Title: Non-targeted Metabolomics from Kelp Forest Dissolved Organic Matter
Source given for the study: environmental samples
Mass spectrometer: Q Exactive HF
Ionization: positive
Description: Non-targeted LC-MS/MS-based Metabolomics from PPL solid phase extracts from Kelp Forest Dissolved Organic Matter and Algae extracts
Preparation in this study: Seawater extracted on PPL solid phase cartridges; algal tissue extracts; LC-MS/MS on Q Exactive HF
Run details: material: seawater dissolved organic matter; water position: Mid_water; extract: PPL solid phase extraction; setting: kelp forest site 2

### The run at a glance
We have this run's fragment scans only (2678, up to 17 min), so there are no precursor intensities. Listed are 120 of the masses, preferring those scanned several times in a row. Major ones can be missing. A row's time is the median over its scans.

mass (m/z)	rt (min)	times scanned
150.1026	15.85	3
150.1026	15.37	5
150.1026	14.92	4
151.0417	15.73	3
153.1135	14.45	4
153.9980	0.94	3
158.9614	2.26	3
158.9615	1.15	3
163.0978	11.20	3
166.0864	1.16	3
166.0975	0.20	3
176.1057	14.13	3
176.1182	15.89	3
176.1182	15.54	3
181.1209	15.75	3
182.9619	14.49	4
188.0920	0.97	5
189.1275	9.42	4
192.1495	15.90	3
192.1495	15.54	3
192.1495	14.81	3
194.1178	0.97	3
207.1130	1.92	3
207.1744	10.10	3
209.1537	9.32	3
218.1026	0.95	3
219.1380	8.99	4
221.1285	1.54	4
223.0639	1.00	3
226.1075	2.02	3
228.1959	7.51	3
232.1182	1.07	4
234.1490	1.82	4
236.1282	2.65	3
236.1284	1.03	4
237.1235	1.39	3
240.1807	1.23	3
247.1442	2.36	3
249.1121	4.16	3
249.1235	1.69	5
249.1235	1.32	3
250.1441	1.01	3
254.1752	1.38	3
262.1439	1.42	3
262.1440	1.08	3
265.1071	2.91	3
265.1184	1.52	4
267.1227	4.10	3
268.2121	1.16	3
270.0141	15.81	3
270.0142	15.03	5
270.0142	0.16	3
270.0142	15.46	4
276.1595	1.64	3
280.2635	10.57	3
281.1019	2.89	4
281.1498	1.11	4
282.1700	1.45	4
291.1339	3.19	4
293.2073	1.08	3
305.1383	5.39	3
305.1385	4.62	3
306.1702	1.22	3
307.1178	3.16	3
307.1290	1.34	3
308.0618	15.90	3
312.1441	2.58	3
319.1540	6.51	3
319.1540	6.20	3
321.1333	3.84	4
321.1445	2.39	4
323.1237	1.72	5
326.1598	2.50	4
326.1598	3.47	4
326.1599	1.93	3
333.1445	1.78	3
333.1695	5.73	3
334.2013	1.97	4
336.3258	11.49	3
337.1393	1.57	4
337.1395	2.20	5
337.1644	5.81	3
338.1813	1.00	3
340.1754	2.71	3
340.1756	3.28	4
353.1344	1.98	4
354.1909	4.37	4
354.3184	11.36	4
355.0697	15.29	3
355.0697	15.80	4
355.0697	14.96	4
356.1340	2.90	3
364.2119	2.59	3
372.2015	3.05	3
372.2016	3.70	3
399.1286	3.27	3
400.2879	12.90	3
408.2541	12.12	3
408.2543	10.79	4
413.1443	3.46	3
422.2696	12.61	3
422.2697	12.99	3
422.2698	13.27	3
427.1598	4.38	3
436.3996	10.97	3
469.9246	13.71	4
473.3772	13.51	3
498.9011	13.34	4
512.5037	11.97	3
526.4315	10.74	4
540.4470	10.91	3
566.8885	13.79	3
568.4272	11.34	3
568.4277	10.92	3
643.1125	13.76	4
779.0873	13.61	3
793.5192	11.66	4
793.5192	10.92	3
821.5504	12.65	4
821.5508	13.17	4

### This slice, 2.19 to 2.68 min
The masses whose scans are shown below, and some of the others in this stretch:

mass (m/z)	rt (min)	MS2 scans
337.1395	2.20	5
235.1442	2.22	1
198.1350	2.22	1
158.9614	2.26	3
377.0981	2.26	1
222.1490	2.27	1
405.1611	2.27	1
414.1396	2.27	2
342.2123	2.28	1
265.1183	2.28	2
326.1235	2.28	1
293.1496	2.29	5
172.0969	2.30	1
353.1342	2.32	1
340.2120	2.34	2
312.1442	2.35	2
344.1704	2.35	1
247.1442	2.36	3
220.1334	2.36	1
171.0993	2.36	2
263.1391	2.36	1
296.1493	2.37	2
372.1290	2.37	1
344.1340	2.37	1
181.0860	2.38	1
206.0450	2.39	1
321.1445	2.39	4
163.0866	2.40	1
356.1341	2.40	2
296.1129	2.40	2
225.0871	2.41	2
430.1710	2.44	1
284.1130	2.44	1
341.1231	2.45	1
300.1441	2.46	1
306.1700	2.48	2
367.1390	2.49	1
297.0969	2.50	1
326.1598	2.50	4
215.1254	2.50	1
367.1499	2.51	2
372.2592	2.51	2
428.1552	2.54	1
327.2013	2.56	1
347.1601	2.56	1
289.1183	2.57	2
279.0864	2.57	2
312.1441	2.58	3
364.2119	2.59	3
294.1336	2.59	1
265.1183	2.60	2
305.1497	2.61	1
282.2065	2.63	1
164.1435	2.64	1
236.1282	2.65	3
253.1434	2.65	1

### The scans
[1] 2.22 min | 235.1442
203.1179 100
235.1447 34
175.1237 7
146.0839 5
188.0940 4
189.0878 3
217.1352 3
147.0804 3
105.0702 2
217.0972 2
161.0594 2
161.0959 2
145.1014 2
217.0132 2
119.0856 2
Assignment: Ion formula C13H19N2O2+; adduct and structure open.

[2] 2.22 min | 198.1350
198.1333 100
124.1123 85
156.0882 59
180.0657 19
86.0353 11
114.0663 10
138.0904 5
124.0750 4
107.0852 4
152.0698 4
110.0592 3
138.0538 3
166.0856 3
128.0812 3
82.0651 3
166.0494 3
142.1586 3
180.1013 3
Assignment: Mass differences fit C3H6 to 156.0882. Small ions: 124.1123 C8H14N+, 114.0663 C4H8N3O+. Ranked ion formulas (unconfirmed): C8H16N5O+, score 0.52. The first would be C8H15N5O as [M+H]+. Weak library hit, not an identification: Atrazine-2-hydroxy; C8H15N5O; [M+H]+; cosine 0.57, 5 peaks.

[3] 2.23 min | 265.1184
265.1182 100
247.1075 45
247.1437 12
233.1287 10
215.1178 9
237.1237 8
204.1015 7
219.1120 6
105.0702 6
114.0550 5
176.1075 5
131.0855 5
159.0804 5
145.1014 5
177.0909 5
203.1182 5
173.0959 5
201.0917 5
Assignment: Ion formula C13H17N2O4+; adduct and structure open.

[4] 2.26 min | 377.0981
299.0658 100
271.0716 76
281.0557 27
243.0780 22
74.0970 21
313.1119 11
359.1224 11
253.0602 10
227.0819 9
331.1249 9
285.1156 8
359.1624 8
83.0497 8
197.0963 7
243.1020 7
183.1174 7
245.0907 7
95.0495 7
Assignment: Small ions: 95.0495 C6H7O+, 83.0497 C5H7O+, 74.0970 C4H12N+. No confident formula. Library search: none.

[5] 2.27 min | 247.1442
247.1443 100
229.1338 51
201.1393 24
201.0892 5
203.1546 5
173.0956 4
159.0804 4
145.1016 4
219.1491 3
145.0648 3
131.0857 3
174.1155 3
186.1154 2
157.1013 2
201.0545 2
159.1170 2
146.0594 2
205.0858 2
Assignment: Ion formula C14H19N2O2+; adduct and structure open.

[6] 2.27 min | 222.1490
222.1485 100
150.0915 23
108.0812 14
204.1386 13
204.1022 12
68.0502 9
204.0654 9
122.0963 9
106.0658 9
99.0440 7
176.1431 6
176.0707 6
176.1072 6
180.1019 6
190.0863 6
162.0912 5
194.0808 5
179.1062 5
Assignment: Mass differences fit H2O to 204.1386, C3H6 to 180.1019, CH2O2 to 176.1431, C2H6O to 176.1072. Ion formula C13H20NO2+; adduct and structure open. A better scan would help confirm this.

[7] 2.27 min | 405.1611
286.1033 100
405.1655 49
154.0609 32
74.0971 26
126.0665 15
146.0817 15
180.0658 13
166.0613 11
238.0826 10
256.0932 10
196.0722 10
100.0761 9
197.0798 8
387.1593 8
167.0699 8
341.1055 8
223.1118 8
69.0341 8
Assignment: Small ions: 146.0817 C6H12NO3+, 126.0665 C5H8N3O+, 100.0761 C5H10NO+, 74.0971 C4H12N+, 69.0341 C4H5O+. No confident formula. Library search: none.

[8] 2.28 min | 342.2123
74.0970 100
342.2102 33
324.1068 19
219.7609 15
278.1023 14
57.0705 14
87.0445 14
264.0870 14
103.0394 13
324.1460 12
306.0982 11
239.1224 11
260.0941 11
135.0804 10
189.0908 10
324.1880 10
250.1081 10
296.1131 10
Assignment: Tentative composition C14H32NO8+.

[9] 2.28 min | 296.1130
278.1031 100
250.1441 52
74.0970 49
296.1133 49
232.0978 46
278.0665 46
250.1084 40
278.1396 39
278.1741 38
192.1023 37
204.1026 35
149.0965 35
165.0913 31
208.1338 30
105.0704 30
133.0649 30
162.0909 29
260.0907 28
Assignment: Ion formula C14H18NO6+; adduct and structure open.

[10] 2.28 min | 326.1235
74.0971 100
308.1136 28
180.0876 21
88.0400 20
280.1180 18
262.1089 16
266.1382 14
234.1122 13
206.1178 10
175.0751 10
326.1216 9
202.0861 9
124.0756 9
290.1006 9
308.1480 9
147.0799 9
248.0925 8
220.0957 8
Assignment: Ion C15H20NO7+, likely [M+H]+ of C15H19NO7; structure open.
Ranked candidates for C15H19NO7 [M+H]+: O=C(O)CCCC(NC(Cc1ccc(O)cc1)C(=O)O)C(=O)O, p=0.27 | other, p=0.73

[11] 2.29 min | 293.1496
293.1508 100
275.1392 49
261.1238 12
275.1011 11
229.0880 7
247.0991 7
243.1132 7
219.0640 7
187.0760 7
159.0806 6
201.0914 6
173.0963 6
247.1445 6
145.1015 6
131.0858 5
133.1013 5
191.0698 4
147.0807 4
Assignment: Ion formula C15H21N2O4+; adduct and structure open.
Ranked candidates for C15H20N2O4 [M+H]+: Epiderstatin, CC1CC(C)C(O)=NC1=CC(=O)CC1CC(=O)N=C(O)C1, p=0.19 | CC12C(=O)N3CCCN4C(=O)C1(C)C1(C)C4(O)OC3C21C, p=0.04 | other, p=0.77

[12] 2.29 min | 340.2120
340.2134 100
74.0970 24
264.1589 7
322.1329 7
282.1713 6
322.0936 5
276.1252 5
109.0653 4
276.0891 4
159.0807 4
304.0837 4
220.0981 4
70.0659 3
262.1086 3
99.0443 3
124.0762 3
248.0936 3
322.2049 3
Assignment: Tentative composition C18H30NO5+.

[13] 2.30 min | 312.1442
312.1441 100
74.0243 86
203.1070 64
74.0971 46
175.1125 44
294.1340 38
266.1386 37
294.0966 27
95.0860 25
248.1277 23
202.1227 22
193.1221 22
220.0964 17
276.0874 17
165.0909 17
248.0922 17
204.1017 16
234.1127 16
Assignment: Ion C15H22NO6+, likely [M+H]+ of C15H21NO6; structure open.

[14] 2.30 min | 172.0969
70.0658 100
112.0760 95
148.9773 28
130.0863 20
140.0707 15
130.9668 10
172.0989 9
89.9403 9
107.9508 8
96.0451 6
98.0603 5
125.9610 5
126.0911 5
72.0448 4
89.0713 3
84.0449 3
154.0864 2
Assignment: Ion formula C8H14NO3+; adduct and structure open.

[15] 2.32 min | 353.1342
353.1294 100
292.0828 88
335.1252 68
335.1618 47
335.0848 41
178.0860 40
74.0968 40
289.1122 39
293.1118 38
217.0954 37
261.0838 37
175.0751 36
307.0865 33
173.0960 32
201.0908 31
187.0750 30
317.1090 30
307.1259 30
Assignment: Mass differences fit H2O to 335.1252. Small ions: 74.0968 C4H12N+. No confident formula. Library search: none.

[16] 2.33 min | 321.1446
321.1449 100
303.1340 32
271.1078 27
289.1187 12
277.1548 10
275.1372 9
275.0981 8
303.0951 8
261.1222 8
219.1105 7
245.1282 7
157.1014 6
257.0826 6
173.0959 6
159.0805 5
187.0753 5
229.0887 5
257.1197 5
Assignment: Ion formula C16H21N2O5+; adduct and structure open.

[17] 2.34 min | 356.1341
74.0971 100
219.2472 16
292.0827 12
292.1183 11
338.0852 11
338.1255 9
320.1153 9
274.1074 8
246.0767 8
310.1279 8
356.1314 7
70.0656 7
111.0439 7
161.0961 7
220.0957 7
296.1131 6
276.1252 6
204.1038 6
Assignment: Ion formula C16H22NO8+; adduct and structure open.

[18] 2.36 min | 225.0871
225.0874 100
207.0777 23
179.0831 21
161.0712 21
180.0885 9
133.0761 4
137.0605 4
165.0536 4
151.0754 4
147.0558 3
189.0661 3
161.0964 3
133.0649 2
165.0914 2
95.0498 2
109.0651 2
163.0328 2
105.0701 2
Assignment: Mass differences fit H2O to 207.0777, 2 H2O to 189.0661, CH2O2 to 179.0831, CH2O2 + H2O to 161.0712. Ion C10H13N2O4+, likely [M+H]+ of C10H12N2O4; structure open.

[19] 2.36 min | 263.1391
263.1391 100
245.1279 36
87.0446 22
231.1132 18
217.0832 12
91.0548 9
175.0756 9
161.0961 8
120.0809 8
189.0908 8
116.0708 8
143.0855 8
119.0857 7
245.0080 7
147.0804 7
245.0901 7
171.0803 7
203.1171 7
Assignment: Mass differences fit CH4O to 231.1132. Ion C14H19N2O3+, likely [M+H]+ of C14H18N2O3; structure open.

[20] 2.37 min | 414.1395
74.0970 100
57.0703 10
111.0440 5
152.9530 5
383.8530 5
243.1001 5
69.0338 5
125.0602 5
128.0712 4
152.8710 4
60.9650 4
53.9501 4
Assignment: Small ions: 111.0440 C6H7O2+, 74.0970 C4H12N+, 57.0703 C4H9+. Ranked ion formulas (unconfirmed): C18H24NO10+, score 0.82. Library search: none.

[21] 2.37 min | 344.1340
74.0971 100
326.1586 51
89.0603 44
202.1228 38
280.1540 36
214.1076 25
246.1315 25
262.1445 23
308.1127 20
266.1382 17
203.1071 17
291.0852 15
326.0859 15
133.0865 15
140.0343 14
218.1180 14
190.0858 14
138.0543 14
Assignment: Ion formula C15H22NO8+; adduct and structure open.

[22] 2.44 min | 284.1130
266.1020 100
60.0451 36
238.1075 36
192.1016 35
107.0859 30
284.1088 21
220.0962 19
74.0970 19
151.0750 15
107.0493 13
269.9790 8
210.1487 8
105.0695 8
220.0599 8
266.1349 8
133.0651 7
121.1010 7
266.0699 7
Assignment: Ion C13H18NO6+, likely [M+H]+ of C13H17NO6; structure open.

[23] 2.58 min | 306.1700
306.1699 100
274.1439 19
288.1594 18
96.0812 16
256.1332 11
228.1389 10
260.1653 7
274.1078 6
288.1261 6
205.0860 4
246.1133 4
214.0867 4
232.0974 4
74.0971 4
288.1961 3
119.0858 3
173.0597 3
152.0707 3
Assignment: Ion C17H24NO4+, likely [M+H]+ of C17H23NO4; structure open.

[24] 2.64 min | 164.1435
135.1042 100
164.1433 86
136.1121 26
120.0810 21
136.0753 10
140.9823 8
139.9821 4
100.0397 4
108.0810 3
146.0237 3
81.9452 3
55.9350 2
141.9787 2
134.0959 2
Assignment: Ion C11H18N+, likely [M+H]+ of C11H17N; structure open. Likely class: Benzene and substituted derivatives.
Ranked candidates for C11H17N [M+H]+: N,N-diethyl-3-methylaniline, CCN(CC)c1cccc(C)c1, p=0.48 | N,N-diethyl-4-methylaniline, CCN(CC)c1ccc(C)cc1, p=0.04 | other, p=0.48

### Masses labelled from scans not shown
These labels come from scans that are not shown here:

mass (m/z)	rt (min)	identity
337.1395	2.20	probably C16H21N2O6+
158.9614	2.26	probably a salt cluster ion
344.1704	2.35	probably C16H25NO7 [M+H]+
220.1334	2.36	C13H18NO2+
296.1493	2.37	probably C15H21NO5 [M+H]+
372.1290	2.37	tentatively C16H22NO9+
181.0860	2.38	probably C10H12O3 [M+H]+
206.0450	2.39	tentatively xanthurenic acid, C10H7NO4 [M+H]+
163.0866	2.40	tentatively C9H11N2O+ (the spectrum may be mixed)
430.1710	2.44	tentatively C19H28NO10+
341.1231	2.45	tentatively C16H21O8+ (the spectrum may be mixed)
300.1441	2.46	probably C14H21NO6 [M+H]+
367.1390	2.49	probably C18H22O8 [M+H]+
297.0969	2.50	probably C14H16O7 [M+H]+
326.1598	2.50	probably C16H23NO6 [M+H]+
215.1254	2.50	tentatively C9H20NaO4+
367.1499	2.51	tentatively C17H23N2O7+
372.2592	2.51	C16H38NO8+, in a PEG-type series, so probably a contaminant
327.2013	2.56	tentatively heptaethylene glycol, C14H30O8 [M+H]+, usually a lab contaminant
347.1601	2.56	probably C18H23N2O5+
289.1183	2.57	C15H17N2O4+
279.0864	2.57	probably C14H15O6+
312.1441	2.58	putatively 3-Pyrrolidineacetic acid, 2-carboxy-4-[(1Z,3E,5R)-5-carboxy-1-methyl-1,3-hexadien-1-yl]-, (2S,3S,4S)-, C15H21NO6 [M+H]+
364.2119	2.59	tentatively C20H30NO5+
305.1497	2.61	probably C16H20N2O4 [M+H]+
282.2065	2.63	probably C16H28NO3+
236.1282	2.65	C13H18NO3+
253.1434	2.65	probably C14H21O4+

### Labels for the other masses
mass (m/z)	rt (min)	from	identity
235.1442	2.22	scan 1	C13H19N2O2+
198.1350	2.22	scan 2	unknown
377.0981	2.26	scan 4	unknown
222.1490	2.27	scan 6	probably C13H20NO2+
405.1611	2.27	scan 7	unknown
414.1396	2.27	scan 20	unknown
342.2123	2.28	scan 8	tentatively C14H32NO8+
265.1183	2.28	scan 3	C13H17N2O4+
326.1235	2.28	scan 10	probably C15H19NO7 [M+H]+
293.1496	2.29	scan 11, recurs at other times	C15H21N2O4+ (perhaps background, or a peak's tail)
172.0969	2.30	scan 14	C8H14NO3+
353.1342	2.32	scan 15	unknown
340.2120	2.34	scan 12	tentatively C18H30NO5+
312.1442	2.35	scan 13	probably C15H21NO6 [M+H]+
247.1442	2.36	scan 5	C14H19N2O2+
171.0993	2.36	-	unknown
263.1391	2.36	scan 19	probably C14H18N2O3 [M+H]+
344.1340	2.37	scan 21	C15H22NO8+
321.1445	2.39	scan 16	C16H21N2O5+
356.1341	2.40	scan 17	C16H22NO8+
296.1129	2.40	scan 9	C14H18NO6+
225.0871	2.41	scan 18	probably C10H12N2O4 [M+H]+
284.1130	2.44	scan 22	probably C13H17NO6 [M+H]+
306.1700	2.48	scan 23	probably C17H23NO4 [M+H]+
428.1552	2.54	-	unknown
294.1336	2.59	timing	probably [M+H-H2O]+ of the molecule that gives 312.1441 (C15H21NO6)
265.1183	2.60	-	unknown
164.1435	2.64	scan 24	probably C11H17N [M+H]+

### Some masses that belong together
- At 2.58 min, 2 masses probably come from one molecule, putatively 3-Pyrrolidineacetic acid, 2-carboxy-4-[(1Z,3E,5R)-5-carboxy-1-methyl-1,3-hexadien-1-yl]-, (2S,3S,4S)- (C15H21NO6): 312.1441 [M+H]+ and 294.1336 [M+H-H2O]+.